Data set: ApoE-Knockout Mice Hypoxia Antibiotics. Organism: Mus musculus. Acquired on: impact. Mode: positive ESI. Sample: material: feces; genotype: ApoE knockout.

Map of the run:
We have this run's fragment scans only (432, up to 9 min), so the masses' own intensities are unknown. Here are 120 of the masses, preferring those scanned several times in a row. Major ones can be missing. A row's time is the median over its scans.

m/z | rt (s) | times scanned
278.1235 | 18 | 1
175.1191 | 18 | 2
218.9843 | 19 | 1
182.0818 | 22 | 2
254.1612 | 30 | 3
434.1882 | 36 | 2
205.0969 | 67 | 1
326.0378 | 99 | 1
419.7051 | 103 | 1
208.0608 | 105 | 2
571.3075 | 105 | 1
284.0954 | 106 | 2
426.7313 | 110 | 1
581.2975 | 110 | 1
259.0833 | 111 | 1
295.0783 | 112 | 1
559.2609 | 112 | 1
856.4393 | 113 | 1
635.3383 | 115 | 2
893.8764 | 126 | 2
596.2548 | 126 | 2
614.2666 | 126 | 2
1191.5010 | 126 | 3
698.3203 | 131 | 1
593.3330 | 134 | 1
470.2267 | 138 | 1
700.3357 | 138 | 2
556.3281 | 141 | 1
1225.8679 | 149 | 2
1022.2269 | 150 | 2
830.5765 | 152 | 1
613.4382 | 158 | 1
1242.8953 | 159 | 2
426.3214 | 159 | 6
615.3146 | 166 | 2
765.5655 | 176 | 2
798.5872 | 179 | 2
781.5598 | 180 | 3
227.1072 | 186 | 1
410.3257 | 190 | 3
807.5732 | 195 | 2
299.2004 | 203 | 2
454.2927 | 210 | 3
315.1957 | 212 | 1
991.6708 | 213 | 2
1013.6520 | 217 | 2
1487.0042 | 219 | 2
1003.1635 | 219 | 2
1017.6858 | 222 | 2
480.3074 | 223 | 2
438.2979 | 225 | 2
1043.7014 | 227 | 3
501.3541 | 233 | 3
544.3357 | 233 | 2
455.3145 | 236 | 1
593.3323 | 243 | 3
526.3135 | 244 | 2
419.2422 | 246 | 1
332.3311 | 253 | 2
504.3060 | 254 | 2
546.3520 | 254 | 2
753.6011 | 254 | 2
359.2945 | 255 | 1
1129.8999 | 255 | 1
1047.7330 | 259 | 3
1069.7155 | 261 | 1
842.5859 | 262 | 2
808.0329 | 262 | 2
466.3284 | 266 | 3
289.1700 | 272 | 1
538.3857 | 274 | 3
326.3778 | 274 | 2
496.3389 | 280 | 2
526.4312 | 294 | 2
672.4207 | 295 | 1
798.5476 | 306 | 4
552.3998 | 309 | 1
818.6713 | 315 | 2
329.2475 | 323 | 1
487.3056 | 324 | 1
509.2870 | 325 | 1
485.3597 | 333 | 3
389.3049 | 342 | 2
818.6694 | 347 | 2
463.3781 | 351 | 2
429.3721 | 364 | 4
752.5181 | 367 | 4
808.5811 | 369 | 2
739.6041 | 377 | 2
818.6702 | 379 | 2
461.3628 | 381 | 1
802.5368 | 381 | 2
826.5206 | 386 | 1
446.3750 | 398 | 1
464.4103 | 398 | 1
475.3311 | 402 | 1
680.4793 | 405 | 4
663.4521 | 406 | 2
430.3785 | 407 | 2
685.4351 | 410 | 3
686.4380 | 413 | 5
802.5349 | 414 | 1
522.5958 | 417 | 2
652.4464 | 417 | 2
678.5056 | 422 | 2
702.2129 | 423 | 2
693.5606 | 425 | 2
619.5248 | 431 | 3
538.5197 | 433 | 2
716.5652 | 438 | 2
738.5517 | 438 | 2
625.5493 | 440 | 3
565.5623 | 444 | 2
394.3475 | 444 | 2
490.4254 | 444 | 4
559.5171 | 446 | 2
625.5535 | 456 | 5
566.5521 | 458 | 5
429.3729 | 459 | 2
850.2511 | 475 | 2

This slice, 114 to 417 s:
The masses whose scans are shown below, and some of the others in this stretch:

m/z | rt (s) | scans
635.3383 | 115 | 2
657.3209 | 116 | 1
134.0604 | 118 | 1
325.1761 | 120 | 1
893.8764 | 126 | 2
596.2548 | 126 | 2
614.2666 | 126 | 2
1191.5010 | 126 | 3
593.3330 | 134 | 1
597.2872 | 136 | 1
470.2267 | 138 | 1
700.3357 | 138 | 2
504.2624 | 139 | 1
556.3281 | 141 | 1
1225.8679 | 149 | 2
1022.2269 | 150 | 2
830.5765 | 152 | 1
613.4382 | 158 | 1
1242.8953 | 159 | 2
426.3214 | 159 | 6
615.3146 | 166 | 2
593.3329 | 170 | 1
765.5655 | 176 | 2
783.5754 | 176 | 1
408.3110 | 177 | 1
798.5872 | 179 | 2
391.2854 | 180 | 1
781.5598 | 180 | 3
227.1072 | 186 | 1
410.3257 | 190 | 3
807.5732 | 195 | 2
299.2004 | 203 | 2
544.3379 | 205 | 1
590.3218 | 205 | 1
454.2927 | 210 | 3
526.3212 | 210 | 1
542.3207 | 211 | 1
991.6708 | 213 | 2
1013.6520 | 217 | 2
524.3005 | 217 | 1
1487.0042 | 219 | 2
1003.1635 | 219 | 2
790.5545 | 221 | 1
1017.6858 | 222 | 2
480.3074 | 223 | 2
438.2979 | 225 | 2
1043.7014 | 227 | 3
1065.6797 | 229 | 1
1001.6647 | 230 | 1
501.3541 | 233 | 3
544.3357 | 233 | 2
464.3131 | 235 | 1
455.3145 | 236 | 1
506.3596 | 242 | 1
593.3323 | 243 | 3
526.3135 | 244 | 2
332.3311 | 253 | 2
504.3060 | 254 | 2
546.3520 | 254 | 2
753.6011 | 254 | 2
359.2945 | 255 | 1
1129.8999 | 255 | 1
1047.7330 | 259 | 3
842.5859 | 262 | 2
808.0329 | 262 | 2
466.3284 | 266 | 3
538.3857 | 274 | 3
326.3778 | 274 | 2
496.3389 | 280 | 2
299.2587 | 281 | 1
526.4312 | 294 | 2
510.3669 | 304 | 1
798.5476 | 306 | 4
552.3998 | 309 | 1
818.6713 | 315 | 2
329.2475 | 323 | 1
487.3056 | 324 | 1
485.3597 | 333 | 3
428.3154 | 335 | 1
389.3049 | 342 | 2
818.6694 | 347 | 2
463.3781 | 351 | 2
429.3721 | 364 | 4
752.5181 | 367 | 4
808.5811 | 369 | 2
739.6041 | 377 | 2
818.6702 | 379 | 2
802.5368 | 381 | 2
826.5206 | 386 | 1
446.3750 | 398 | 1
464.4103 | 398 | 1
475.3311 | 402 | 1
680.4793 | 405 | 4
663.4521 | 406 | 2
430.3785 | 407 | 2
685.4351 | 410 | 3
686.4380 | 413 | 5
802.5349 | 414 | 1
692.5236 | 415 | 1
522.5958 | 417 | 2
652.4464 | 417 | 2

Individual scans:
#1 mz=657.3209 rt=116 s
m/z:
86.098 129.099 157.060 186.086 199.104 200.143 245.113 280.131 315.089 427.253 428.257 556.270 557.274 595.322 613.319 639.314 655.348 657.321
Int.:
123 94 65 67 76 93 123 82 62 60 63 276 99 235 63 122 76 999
C30H46N6NaO9+; most likely C30H46N6O9 as [M+Na]+. No structure assigned. This ion alone may not settle the call. Estimated probability 0.87.
Peak assignments: 157.060 C6H9N2O3+; 186.086 C5H13N3NaO3+; 200.143 C14H18N+; 556.270 C26H39N5NaO7+; 595.322 C29H44N6NaO6+; 639.314 C30H44N6NaO8+; 657.321 C30H46N6NaO9+ precursor

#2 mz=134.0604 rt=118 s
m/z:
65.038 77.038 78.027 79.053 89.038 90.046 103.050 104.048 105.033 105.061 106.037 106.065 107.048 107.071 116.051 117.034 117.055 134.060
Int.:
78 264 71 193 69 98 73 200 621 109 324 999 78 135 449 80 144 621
C8H8NO+; most likely C8H7NO as [M+H]+. No structure assigned. Estimated probability 0.76.
Peak assignments: 65.038 C5H5+; 77.038 C6H5+; 79.053 C6H7+; 89.038 C7H5+; 105.033 C7H5O+; 106.065 C7H8N+; 107.048 C7H7O+; 117.034 C8H5O+; 134.060 C8H8NO+ precursor
Possible structures for C8H7NO [M+H]+ (probability): 2-Oxindole, O=C1Cc2ccccc2N1: 0.21; 5-hydroxyindole, Oc1ccc2[nH]ccc2c1: 0.06; 2H-1,2-benzoxazine, C1=Cc2ccccc2ON1: 0.04; 4-Hydroxyindole, Oc1cccc2[nH]ccc12: 0.03; not listed: 0.66

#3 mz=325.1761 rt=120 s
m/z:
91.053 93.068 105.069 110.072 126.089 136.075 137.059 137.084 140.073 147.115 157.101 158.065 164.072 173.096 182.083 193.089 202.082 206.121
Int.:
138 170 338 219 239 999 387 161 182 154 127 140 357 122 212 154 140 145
Tentative composition C16H25N2O5+. This ion alone may not settle the call. Estimated probability 0.65.
Peak assignments: 91.053 C7H7+; 105.069 C8H9+; 136.075 C8H10NO+; 137.059 C8H9O2+; 137.084 C8H11NO+•; 157.101 C12H13+; 173.096 C12H13O+; 182.083 C9H12NO3+; 193.089 C14H11N+•

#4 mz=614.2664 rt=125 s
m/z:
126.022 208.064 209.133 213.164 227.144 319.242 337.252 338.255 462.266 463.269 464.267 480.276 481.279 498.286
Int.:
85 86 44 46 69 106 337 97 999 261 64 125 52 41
Tentative composition C26H48NO11S2+. This ion alone may not settle the call. Estimated probability 0.85.
Peak assignments: 126.022 C2H8NO3S+; 208.064 C7H14NO4S+; 209.133 C16H17+; 213.164 C16H21+; 227.144 C16H19O+; 319.242 C24H31+; 337.252 C24H33O+

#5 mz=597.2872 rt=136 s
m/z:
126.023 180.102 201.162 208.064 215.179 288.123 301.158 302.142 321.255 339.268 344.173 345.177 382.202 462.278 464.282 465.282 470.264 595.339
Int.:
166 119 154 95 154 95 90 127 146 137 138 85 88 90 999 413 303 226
[M+NH4]+ of C26H45NO9S2; probably Taurochenodeoxycholic acid 3-sulfate, CC(CCC(=O)NCCS(=O)(=O)O)C1CCC2C3C(O)CC4CC(OS(=O)(=O)O)CCC4(C)C3CCC12C or a near isomer. Estimated probability 0.76. Class: Steroids and steroid derivatives.
Peak assignments: 126.023 C2H8NO3S+; 180.102 C10H14NO2+; 201.162 C15H21+; 208.064 C7H14NO4S+; 215.179 C16H23+; 288.123 C16H18NO4+; 302.142 C14H24NO4S+; 339.268 C24H35O+
Possible structures for C26H45NO9S2 [M+NH4]+ (probability): Taurochenodeoxycholic acid 3-sulfate, CC(CCC(=O)NCCS(=O)(=O)O)C1CCC2C3C(O)CC4CC(OS(=O)(=O)O)CCC4(C)C3CCC12C: 0.47; taurodeoxycholic acid 3-sulfate, CC(CCC(=O)NCCS(=O)(=O)O)C1CCC2C3CCC4CC(OS(=O)(=O)O)CCC4(C)C3CC(O)C12C: 0.14; Taurochenodeoxycholic acid 7-sulfate, CC(CCC(=O)NCCS(=O)(=O)O)C1CCC2C3C(OS(=O)(=O)O)CC4CC(O)CCC4(C)C3CCC12C: 0.10; not listed: 0.29

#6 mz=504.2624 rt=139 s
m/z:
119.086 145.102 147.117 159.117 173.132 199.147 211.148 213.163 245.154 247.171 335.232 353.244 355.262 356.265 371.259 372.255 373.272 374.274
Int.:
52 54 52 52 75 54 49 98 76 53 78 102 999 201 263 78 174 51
Tentative composition C24H42NO8S+. This ion alone may not settle the call. Some main peaks are unassigned, so the spectrum may be mixed.

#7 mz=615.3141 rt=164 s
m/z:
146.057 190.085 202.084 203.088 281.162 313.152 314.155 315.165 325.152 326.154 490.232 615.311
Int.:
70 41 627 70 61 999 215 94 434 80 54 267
Likely Urobilinogen, CCC1=C(C)C(Cc2[nH]c(Cc3[nH]c(CC4NC(=O)C(C)=C4CC)c(C)c3CCC(=O)O)c(CCC(=O)O)c2C)NC1=O (C33H44N4O6, [M+Na]+). Estimated probability 0.71. Class: Tetrapyrroles and derivatives.
Peak assignments: 190.085 C9H13NNaO2+; 202.084 C10H13NNaO2+; 615.311 C33H44N4NaO6+ precursor
Possible structures for C33H44N4O6 [M+Na]+ (probability): Urobilinogen, CCC1=C(C)C(Cc2[nH]c(Cc3[nH]c(CC4NC(=O)C(C)=C4CC)c(C)c3CCC(=O)O)c(CCC(=O)O)c2C)NC1=O: 0.71; CCC1=C(C)C(Cc2[nH]c(Cc3[nH]c(CC4NC(=O)C(CC)=C4C)c(C)c3CCC(=O)O)c(CCC(=O)O)c2C)NC1=O: 0.08; not listed: 0.21

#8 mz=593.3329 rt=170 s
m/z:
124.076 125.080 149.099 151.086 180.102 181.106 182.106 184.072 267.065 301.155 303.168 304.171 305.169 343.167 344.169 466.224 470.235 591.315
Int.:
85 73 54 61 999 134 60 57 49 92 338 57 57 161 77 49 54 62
Appears at about the same time as scan 7, and the two masses fit one molecule, C33H44N4O6, as [M+Na]+ there and [M+H]+ here. That would make the ion C33H45N4O6+.
Peak assignments: 124.076 C7H10NO+; 151.086 C8H11N2O+; 180.102 C10H14NO2+; 301.155 C17H21N2O3+; 305.169 C13H25N2O6+; 466.224 C27H32NO6+; 470.235 C30H32NO4+
Possible structures for C33H44N4O6 [M+H]+ (probability): Urobilinogen, CCC1=C(C)C(Cc2[nH]c(Cc3[nH]c(CC4NC(=O)C(C)=C4CC)c(C)c3CCC(=O)O)c(CCC(=O)O)c2C)NC1=O: 0.47; CCC1=C(C)C(Cc2[nH]c(Cc3[nH]c(C=C4NC(=O)C(C)C4CC)c(C)c3CCC(=O)O)c(CCC(=O)O)c2C)NC1=O: 0.05; CCC1=C(C)C(Cc2[nH]c(Cc3[nH]c(CC4NC(=O)C(CC)=C4C)c(C)c3CCC(=O)O)c(CCC(=O)O)c2C)NC1=O: 0.05; C=CC1=C(O)NC(Cc2[nH]c(Cc3[nH]c(C=C4NC(=O)C(C)C4CC)c(C)c3CCC(=O)O)c(CCC(=O)O)c2C)C1C: 0.03; not listed: 0.40

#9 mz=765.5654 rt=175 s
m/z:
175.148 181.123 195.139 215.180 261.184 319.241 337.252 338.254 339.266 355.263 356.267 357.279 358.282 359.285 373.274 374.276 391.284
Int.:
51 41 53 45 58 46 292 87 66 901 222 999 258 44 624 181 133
Tentative composition C48H77O7+. Estimated probability 0.76.
Peak assignments: 175.148 C13H19+; 181.123 C11H17O2+; 195.139 C12H19O2+; 215.180 C16H23+; 261.184 C17H25O2+; 319.241 C24H31+; 337.252 C24H33O+; 355.263 C24H35O2+; 357.279 C24H37O2+; 373.274 C24H37O3+; 391.284 C24H39O4+

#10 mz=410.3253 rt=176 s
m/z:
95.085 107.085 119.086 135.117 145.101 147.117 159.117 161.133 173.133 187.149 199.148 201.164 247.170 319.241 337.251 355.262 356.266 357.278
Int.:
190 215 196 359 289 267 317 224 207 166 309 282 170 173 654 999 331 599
Ion formula C24H44NO4+; adduct and structure open. Estimated probability 1.00. Class: Steroids and steroid derivatives.
Peak assignments: 95.085 C7H11+; 107.085 C8H11+; 119.086 C9H11+; 135.117 C10H15+; 145.101 C11H13+; 147.117 C11H15+; 159.117 C12H15+; 161.133 C12H17+; 173.133 C13H17+; 187.149 C14H19+; 199.148 C15H19+; 201.164 C15H21+; 357.278 C24H37O2+

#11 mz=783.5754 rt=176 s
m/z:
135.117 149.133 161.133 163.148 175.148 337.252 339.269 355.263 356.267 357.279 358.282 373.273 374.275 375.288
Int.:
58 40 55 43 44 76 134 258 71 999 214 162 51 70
Tentatively CC(CCC(=O)O)C1CCC2C3C(O)CC4CC(OC(=O)CCC(C)C5CCC6C7C(O)CC8CC(O)CCC8(C)C7CC(O)C56C)CCC4(C)C3CCC12C or a related isomer (C48H78O8, [M+H]+). Estimated probability 0.52.
Peak assignments: 135.117 C10H15+; 149.133 C11H17+; 161.133 C12H17+; 163.148 C12H19+; 175.148 C13H19+; 337.252 C24H33O+; 339.269 C24H35O+; 355.263 C24H35O2+; 357.279 C24H37O2+; 373.273 C24H37O3+; 375.288 C24H39O3+
Possible structures for C48H78O8 [M+H]+ (probability): CC(CCC(=O)O)C1CCC2C3C(O)CC4CC(OC(=O)CCC(C)C5CCC6C7C(O)CC8CC(O)CCC8(C)C7CC(O)C56C)CCC4(C)C3CCC12C: 0.38; CC(CCC(=O)OC1CCC2(C)C(C1)CC(O)C1C2CC(O)C2(C)C(C(C)CCC(=O)O)CCC12)C1CCC2C3CCC4CC(O)CCC4(C)C3CC(O)C12C: 0.10; CC(CCC(=O)OC1CCC2(C)C(C1)CC(O)C1C2CC(O)C2(C)C(C(C)CCC(=O)O)CCC12)C1CCC2C3C(O)CC4CC(O)CCC4(C)C3CCC12C: 0.07; not listed: 0.45

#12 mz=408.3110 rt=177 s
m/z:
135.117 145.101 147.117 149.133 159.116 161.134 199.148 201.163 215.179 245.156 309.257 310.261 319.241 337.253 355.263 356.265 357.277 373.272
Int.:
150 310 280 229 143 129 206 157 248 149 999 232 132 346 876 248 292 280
Tentatively 12-Ketolithocholic acid, CC(CCC(=O)O)C1CCC2C3CCC4CC(O)CCC4(C)C3CC(=O)C12C (C24H38O4, [M+NH4]+). Estimated probability 0.55. Class: Steroids and steroid derivatives.
Peak assignments: 135.117 C10H15+; 145.101 C11H13+; 147.117 C11H15+; 149.133 C11H17+; 159.116 C12H15+; 199.148 C15H19+; 201.163 C15H21+; 215.179 C16H23+; 309.257 C23H33+; 319.241 C24H31+; 337.253 C24H33O+; 355.263 C24H35O2+; 373.272 C24H37O3+
Possible structures for C24H38O4 [M+NH4]+ (probability): 12-Ketolithocholic acid, CC(CCC(=O)O)C1CCC2C3CCC4CC(O)CCC4(C)C3CC(=O)C12C: 0.55; 7beta-Hydroxy-12-oxo-5beta-cholan-24-oic Acid, CC(CCC(=O)O)C1CCC2C3C(O)CC4CCCCC4(C)C3CC(=O)C12C: 0.07; 3a,7k-chenodeoxy-cholic-acid, CC(CCC(=O)O)C1CCC2C3C(=O)CC4CC(O)CCC4(C)C3CCC12C: 0.06; not listed: 0.32

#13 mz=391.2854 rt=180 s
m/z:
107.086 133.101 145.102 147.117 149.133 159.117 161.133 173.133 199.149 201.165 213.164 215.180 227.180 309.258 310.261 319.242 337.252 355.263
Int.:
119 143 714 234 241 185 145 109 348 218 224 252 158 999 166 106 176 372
Comes out with scan 12, and together they fit one molecule, C24H38O4, as [M+NH4]+ there and [M+H]+ here. Neutral formula C24H38O4 ([M+H]+); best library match 12-Ketolithocholic acid, SMILES CC(CCC(=O)O)C1CCC2C3CCC4CC(O)CCC4(C)C3CC(=O)C12C.
Peak assignments: 107.086 C8H11+; 133.101 C10H13+; 145.102 C11H13+; 147.117 C11H15+; 149.133 C11H17+; 159.117 C12H15+; 161.133 C12H17+; 173.133 C13H17+; 199.149 C15H19+; 201.165 C15H21+; 213.164 C16H21+; 215.180 C16H23+; 227.180 C17H23+; 309.258 C23H33+; 319.242 C24H31+; 337.252 C24H33O+; 355.263 C24H35O2+

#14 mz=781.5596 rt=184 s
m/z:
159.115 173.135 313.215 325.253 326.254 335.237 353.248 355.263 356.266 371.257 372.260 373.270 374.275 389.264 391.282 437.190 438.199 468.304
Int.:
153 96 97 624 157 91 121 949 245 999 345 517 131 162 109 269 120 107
Comes out with scan 13, and the two masses fit one molecule, C24H38O4, as [M+H]+ there and [2M+H]+ here. The ion is then C48H77O8+.
Peak assignments: 313.215 C21H29O2+; 325.253 C23H33O+; 335.237 C24H31O+; 353.248 C24H33O2+; 355.263 C24H35O2+; 371.257 C24H35O3+; 391.282 C24H39O4+

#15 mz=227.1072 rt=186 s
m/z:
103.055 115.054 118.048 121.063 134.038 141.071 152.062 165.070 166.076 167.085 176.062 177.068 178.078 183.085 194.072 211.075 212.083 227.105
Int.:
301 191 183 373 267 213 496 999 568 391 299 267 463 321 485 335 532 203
Tentatively Pinosylvin methyl ether, COc1cc(O)cc(C=Cc2ccccc2)c1 (C15H14O2, [M+H]+). Estimated probability 0.62. Class: Stilbenes.
Peak assignments: 103.055 C8H7+; 115.054 C9H7+; 141.071 C11H9+; 152.062 C12H8+•; 165.070 C13H9+; 167.085 C13H11+; 176.062 C14H8+•; 178.078 C14H10+•; 194.072 C14H10O+•; 211.075 C14H11O2+; 212.083 C14H12O2+•; 227.105 C15H15O2+ precursor
Possible structures for C15H14O2 [M+H]+ (probability): Pinosylvin methyl ether, COc1cc(O)cc(C=Cc2ccccc2)c1: 0.62; 5-methoxy-2-[(E)-2-phenylethenyl]phenol, COc1ccc(C=Cc2ccccc2)c(O)c1: 0.06; not listed: 0.32

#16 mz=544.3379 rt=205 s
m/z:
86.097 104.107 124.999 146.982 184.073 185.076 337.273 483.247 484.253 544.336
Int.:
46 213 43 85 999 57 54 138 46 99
Likely the lipid LPC 20:4 (C28H50NO7P, [M+H]+). Estimated probability 0.73.
Peak assignments: 86.097 C5H12N+; 104.107 C5H14NO+; 124.999 C2H6O4P+; 184.073 C5H15NO4P+; 337.273 C21H37O3+; 544.336 C28H51NO7P+ precursor

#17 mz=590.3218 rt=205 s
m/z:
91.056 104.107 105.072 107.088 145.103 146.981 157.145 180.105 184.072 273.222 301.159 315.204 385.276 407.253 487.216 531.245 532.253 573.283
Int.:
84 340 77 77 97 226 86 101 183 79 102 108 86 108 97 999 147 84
Likely the lipid LPC 22:6 (C30H50NO7P, [M+Na]+). Estimated probability 0.76.
Peak assignments: 104.107 C5H14NO+; 146.981 C2H5NaO4P+; 273.222 C19H29O+; 301.159 C22H21O+; 385.276 C25H37O3+; 531.245 C27H41NaO7P+; 532.253 C27H42NaO7P+•

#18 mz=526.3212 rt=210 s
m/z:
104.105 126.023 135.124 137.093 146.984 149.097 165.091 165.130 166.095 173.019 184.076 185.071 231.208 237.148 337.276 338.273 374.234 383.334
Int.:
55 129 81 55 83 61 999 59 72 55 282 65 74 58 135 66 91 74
C28H48NO6S+; most likely C28H47NO6S as [M+H]+. No structure assigned. A better scan would help confirm this. Estimated probability 0.71.
Peak assignments: 126.023 C2H8NO3S+; 149.097 C10H13O+; 165.091 C10H13O2+; 184.076 C12H10NO+; 237.148 C14H21O3+; 337.276 C21H37O3+

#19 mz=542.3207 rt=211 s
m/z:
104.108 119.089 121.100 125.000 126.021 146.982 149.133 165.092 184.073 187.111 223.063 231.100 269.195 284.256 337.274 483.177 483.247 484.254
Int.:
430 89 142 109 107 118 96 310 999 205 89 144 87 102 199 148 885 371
Tentative composition C26H50NNaO7P+. Estimated probability 0.59.
Peak assignments: 104.108 C5H14NO+; 146.982 C2H5NaO4P+; 149.133 C11H17+; 165.092 C10H13O2+; 187.111 C13H15O+; 337.274 C21H37O3+; 483.247 C23H41NaO7P+

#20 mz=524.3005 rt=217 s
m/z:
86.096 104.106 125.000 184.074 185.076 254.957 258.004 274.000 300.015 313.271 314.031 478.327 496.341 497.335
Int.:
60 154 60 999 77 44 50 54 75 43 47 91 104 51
By mass alone: 104.106 C5H14NO+, 86.096 C5H12N+. No formula scored well. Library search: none.

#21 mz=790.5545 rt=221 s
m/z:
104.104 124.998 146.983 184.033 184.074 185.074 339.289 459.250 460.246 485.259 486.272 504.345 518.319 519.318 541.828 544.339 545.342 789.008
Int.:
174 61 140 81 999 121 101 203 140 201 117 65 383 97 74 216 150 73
A weak lead: PC 34:2;O2, C42H80NO10P, [M+H]+. Estimated probability 0.61.
Peak assignments: 184.074 C5H15NO4P+; 339.289 C21H39O3+; 459.250 C23H40O7P+; 460.246 C22H39NO7P+; 504.345 C26H51NO6P+; 544.339 C28H51NO7P+; 545.342 C25H54O10P+

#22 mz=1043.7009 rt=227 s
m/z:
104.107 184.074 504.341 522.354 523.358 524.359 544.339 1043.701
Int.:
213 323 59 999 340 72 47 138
Ion formula C52H105N2O14P2+; adduct and structure open. Some main peaks are unassigned, so the spectrum may be mixed.

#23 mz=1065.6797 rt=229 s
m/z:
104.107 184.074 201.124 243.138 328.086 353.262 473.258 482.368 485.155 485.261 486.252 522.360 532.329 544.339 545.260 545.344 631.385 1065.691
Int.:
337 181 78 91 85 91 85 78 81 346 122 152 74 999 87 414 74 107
Ion formula C52H104N2NaO14P2+; adduct and structure open. A better scan would help confirm this. Some main peaks are unassigned, so the spectrum may be mixed.

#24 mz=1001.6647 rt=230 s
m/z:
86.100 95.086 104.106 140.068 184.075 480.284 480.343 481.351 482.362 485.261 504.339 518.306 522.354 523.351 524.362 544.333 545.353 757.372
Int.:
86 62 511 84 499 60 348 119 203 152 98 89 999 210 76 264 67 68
By mass alone: 104.106 C5H14NO+, 95.086 C7H11+. No formula scored well. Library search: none.

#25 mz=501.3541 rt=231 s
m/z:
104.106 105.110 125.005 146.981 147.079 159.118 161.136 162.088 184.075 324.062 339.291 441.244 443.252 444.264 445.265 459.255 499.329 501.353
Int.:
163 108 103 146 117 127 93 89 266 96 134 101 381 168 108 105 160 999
By mass alone: 159.118 C12H15+, 104.106 C5H14NO+. No formula scored well. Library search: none.

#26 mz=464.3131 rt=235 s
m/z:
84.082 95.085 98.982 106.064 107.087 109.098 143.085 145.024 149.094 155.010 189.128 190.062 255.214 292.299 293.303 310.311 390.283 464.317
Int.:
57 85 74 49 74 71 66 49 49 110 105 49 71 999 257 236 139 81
A weak lead: LPE O-18:2, C23H46NO6P, [M+H]+. Estimated probability 0.64.
Peak assignments: 84.082 C5H10N+; 95.085 C7H11+; 107.087 C8H11+; 143.085 C11H11+; 155.010 C3H8O5P+; 189.128 C13H17O+; 190.062 C7H13NO3P+; 292.299 C20H38N+; 310.311 C20H40NO+; 464.317 C23H47NO6P+ precursor

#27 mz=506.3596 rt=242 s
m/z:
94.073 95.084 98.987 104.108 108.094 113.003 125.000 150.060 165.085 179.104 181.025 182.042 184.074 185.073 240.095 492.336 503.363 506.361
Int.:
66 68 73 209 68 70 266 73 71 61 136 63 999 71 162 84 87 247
C26H53NO6P+; most likely C26H52NO6P as [M+H]+. No structure assigned. Estimated probability 0.86.
Peak assignments: 104.108 C5H14NO+; 125.000 C2H6O4P+; 184.074 C5H15NO4P+; 506.361 C26H53NO6P+ precursor

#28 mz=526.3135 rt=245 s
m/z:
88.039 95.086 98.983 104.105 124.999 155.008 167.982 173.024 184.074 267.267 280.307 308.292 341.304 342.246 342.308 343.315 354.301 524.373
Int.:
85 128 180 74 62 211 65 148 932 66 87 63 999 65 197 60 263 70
A weak lead: LPS 18:0, C24H48NO9P, [M+H]+. Estimated probability 0.55.
Peak assignments: 88.039 C3H6NO2+; 95.086 C7H11+; 98.983 H4O4P+; 124.999 C2H6O4P+; 184.074 C5H15NO4P+; 267.267 C18H35O+; 341.304 C21H41O3+; 354.301 C21H40NO3+

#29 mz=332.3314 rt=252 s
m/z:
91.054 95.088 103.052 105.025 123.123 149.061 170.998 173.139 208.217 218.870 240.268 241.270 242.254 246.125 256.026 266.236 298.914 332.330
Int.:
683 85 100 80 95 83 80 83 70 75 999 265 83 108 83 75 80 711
Tentatively Benzyl-dimethyl-tetradecylammonium, CCCCCCCCCCCCCC[N+](C)(C)Cc1ccccc1 or a related isomer (C23H42N, [M]+). A better scan would help confirm this. Estimated probability 0.54.
Peak assignments: 91.054 C7H7+; 240.268 C16H34N+; 332.330 C23H42N+ precursor

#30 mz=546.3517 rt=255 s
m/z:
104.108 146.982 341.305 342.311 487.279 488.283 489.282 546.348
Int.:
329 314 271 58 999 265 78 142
Level 3: C26H54NO7P | [M+Na]+ | LPC 18:0 or isomer. The spectrum gives chain length, not branching or attachment site.
Peak assignments: 104.108 C5H14NO+; 146.982 C2H5NaO4P+; 341.305 C21H41O3+; 487.279 C23H45NaO7P+; 546.348 C26H54NNaO7P+ precursor

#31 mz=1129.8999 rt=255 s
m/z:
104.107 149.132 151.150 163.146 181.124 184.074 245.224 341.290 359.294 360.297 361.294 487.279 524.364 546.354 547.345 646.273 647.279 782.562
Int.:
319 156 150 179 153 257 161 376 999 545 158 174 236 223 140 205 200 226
By mass alone: 104.107 C5H14NO+. No formula scored well. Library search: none.

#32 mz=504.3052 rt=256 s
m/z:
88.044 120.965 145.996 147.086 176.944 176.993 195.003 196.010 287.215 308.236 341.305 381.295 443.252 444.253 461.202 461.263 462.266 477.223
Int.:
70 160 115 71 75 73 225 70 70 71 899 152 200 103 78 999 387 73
A weak lead: LPE 18:0, C23H48NO7P, [M+Na]+. Estimated probability 0.61.
Peak assignments: 176.993 C3H7NaO5P+; 195.003 C3H9NaO6P+; 341.305 C21H41O3+; 381.295 C21H42NaO4+; 443.252 C21H41NaO6P+; 461.263 C21H43NaO7P+

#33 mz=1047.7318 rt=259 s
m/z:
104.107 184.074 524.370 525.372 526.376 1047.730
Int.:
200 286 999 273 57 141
Elutes with scan 30, and together they fit one molecule, C26H54NO7P, as [M+Na]+ there and [2M+H]+ here. So this ion is probably C52H109N2O14P2+.

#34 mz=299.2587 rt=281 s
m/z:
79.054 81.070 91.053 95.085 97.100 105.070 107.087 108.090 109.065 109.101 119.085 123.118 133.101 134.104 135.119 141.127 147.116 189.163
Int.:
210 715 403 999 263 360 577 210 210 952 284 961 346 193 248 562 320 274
Tentatively 10-Oxooctadecanoic acid, CCCCCCCCC(=O)CCCCCCCCC(=O)O (C18H34O3, [M+H]+). Estimated probability 0.61. Class: Fatty Acyls.
Peak assignments: 79.054 C6H7+; 81.070 C6H9+; 91.053 C7H7+; 95.085 C7H11+; 105.070 C8H9+; 109.065 C7H9O+; 109.101 C8H13+; 119.085 C9H11+; 133.101 C10H13+; 141.127 C9H17O+; 147.116 C11H15+
Possible structures for C18H34O3 [M+H]+ (probability): 10-Oxooctadecanoic acid, CCCCCCCCC(=O)CCCCCCCCC(=O)O: 0.61; not listed: 0.39

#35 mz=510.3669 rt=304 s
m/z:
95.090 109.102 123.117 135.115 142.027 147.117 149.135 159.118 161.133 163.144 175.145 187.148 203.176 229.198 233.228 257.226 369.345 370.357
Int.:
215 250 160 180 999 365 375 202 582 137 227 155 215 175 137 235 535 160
By mass alone: 163.144 C7H19N2O2+, 161.133 C12H17+, 159.118 C12H15+, 147.117 C11H15+, 123.117 C9H15+, 109.102 C8H13+. No formula scored well. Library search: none.

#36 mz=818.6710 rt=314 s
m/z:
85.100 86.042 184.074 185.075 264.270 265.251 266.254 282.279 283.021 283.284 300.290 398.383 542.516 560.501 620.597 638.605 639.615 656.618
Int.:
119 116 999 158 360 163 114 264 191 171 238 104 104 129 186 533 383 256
Mass differences fit C6H10O5 to 656.618, C6H12O6 to 638.605. By mass alone: 85.100 C6H13+. No formula scored well. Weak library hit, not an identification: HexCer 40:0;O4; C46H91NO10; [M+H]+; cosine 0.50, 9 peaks. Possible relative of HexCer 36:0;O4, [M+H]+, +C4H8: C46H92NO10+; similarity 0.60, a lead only.

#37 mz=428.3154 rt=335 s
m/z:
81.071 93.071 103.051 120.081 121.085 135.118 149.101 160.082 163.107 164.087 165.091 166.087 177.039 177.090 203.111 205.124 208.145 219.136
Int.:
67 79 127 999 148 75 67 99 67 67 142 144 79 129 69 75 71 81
A weak lead: FA 18:2 amide of phenylalanine, C27H41NO3, [M+H]+. Estimated probability 0.50.
Peak assignments: 81.071 C6H9+; 120.081 C8H10N+; 165.091 C10H13O2+; 166.087 C9H12NO2+; 177.090 C11H13O2+; 219.136 C14H19O2+

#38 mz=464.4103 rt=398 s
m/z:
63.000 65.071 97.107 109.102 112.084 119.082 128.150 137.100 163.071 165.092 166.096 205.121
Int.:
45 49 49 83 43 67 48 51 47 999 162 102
Tentative composition C29H54NO3+. This ion alone may not settle the call. Estimated probability 0.75.
Peak assignments: 109.102 C8H13+; 165.092 C10H13O2+; 205.121 C13H17O2+

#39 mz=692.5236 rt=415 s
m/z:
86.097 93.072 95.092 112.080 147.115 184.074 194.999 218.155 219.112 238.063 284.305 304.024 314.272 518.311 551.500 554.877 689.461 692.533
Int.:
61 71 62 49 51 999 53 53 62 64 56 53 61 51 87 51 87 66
Tentative composition C37H75NO8P+. Estimated probability 0.78. Class: Glycerophospholipids.
Peak assignments: 86.097 C5H12N+; 184.074 C5H15NO4P+; 218.155 C14H20NO+; 551.500 C35H67O4+

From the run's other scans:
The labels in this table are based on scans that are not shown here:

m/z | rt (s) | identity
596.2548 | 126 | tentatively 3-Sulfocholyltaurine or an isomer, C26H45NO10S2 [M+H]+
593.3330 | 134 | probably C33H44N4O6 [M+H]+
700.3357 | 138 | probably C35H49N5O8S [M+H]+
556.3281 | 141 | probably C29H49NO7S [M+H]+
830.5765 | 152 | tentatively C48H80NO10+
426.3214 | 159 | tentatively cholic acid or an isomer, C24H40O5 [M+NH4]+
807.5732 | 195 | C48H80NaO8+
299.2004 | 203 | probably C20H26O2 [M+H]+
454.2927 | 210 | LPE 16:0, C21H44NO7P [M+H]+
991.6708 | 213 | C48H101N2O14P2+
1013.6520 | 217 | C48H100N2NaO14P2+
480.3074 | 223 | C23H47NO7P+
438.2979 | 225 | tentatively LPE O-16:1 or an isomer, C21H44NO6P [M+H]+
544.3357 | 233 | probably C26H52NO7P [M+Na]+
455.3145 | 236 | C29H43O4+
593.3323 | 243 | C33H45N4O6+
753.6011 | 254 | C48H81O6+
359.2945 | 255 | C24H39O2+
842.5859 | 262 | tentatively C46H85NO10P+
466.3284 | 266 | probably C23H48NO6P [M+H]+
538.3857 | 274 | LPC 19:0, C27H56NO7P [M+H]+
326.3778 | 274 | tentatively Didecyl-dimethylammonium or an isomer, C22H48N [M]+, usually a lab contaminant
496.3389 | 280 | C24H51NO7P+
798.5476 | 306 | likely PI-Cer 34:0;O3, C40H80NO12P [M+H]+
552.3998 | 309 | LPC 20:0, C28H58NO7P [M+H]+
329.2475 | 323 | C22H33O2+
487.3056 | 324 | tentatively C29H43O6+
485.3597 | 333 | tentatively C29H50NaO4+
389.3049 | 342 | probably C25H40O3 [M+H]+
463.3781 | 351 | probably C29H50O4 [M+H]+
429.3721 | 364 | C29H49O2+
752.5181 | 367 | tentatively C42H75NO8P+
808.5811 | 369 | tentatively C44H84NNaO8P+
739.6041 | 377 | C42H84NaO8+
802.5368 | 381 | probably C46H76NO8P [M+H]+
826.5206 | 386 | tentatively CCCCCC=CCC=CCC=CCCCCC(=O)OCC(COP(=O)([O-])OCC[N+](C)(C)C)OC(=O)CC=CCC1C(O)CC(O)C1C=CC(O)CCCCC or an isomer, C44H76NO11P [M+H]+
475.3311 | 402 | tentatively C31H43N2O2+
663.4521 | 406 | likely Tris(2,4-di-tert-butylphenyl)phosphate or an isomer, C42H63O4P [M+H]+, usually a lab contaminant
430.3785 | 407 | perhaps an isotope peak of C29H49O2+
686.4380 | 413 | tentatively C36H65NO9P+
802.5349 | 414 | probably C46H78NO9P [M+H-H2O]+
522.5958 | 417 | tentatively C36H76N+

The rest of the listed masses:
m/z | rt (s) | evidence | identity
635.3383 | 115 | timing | probably [M+H]+ of the molecule that gives 657.3209 (C30H46N6O9)
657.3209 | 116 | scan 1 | probably C30H46N6O9 [M+Na]+
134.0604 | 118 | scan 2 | probably C8H7NO [M+H]+
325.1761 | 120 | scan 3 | tentatively C16H25N2O5+
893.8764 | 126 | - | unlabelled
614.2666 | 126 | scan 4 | tentatively C26H48NO11S2+
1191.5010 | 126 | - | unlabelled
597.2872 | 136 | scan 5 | likely Taurochenodeoxycholic acid 3-sulfate or an isomer, C26H45NO9S2 [M+NH4]+
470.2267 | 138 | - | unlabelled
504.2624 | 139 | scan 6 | tentatively C24H42NO8S+ (the spectrum may be mixed)
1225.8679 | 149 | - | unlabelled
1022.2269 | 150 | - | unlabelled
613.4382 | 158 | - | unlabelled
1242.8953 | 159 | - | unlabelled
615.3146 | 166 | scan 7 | likely Urobilinogen, C33H44N4O6 [M+Na]+
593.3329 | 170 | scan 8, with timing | probably [M+H]+ of the molecule that gives 615.3146 (likely Urobilinogen)
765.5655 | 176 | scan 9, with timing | probably [M+H-H2O]+ of the molecule that gives 783.5754 (C48H78O8)
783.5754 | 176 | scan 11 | tentatively CC(CCC(=O)O)C1CCC2C3C(O)CC4CC(OC(=O)CCC(C)C5CCC6C7C(O)CC8CC(O)CCC8(C)C7CC(O)C56C)CCC4(C)C3CCC12C or an isomer, C48H78O8 [M+H]+
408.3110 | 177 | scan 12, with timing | probably [M+NH4]+ of the molecule that gives 391.2854 (putatively 12-Ketolithocholic acid)
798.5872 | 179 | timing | probably [2M+NH4]+ of the molecule that gives 391.2854 (putatively 12-Ketolithocholic acid)
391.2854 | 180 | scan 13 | putatively 12-Ketolithocholic acid, C24H38O4 [M+H]+
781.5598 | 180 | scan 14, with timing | probably [2M+H]+ of the molecule that gives 391.2854 (putatively 12-Ketolithocholic acid)
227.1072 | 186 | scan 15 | tentatively Pinosylvin methyl ether, C15H14O2 [M+H]+
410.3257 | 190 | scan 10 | C24H44NO4+
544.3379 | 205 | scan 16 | likely LPC 20:4, C28H50NO7P [M+H]+
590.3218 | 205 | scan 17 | likely LPC 22:6, C30H50NO7P [M+Na]+
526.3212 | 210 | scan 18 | probably C28H47NO6S [M+H]+
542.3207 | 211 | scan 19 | tentatively C26H50NNaO7P+
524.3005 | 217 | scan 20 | unlabelled
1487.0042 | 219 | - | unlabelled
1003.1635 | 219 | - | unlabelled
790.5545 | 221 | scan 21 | tentatively PC 34:2;O2, C42H80NO10P [M+H]+
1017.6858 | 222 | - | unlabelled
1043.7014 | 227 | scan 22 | probably C52H105N2O14P2+ (the spectrum may be mixed)
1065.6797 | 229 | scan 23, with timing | probably [2M+Na]+ of the molecule that gives 544.3357 (C26H52NO7P)
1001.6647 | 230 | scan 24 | unlabelled
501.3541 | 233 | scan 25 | unlabelled
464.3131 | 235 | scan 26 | tentatively LPE O-18:2, C23H46NO6P [M+H]+
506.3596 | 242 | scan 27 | probably C26H52NO6P [M+H]+
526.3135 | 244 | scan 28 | tentatively LPS 18:0, C24H48NO9P [M+H]+
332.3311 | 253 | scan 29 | tentatively Benzyl-dimethyl-tetradecylammonium or an isomer, C23H42N [M]+, usually a lab contaminant
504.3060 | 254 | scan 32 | tentatively LPE 18:0, C23H48NO7P [M+Na]+
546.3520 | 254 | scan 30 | tentatively LPC 18:0 or an isomer, C26H54NO7P [M+Na]+
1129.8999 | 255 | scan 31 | unlabelled
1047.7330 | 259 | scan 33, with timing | probably [2M+H]+ of the molecule that gives 546.3520 (tentatively LPC 18:0 or an isomer)
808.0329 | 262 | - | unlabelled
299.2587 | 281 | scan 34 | tentatively 10-Oxooctadecanoic acid, C18H34O3 [M+H]+
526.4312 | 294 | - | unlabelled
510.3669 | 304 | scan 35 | unlabelled
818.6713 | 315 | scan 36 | unlabelled
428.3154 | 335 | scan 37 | tentatively FA 18:2 amide of phenylalanine, C27H41NO3 [M+H]+
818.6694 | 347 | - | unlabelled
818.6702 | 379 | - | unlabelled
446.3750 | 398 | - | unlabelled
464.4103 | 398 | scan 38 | tentatively C29H54NO3+
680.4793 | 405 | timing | probably [M+NH4]+ of the molecule that gives 663.4521 (likely Tris(2,4-di-tert-butylphenyl)phosphate or an isomer), usually a lab contaminant
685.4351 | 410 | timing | probably [M+Na]+ of the molecule that gives 663.4521 (likely Tris(2,4-di-tert-butylphenyl)phosphate or an isomer), usually a lab contaminant
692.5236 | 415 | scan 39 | tentatively C37H75NO8P+
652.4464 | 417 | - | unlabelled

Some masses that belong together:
- At 116 s, 2 masses probably come from one molecule, C30H46N6O9: 657.3209 [M+Na]+ and 635.3383 [M+H]+.
- At 166 s, 2 masses probably come from one molecule, likely Urobilinogen (C33H44N4O6): 615.3146 [M+Na]+ and 593.3329 [M+H]+.
- At 176 s, 2 masses probably come from one molecule, tentatively CC(CCC(=O)O)C1CCC2C3C(O)CC4CC(OC(=O)CCC(C)C5CCC6C7C(O)CC8CC(O)CCC8(C)C7CC(O)C56C)CCC4(C)C3CCC12C or an isomer (C48H78O8): 783.5754 [M+H]+ and 765.5655 [M+H-H2O]+.
- At 180 s, 4 masses probably come from one molecule, putatively 12-Ketolithocholic acid (C24H38O4): 391.2854 [M+H]+, 408.3110 [M+NH4]+, 781.5598 [2M+H]+ and 798.5872 [2M+NH4]+.
- At 233 s, 2 masses probably come from one molecule, C26H52NO7P: 544.3357 [M+Na]+ and 1065.6797 [2M+Na]+.
- At 254 s, 2 masses probably come from one molecule, tentatively LPC 18:0 or an isomer (C26H54NO7P): 546.3520 [M+Na]+ and 1047.7330 [2M+H]+.
- At 406 s, 3 masses probably come from one molecule, likely Tris(2,4-di-tert-butylphenyl)phosphate or an isomer (C42H63O4P), usually a lab contaminant: 663.4521 [M+H]+, 685.4351 [M+Na]+ and 680.4793 [M+NH4]+.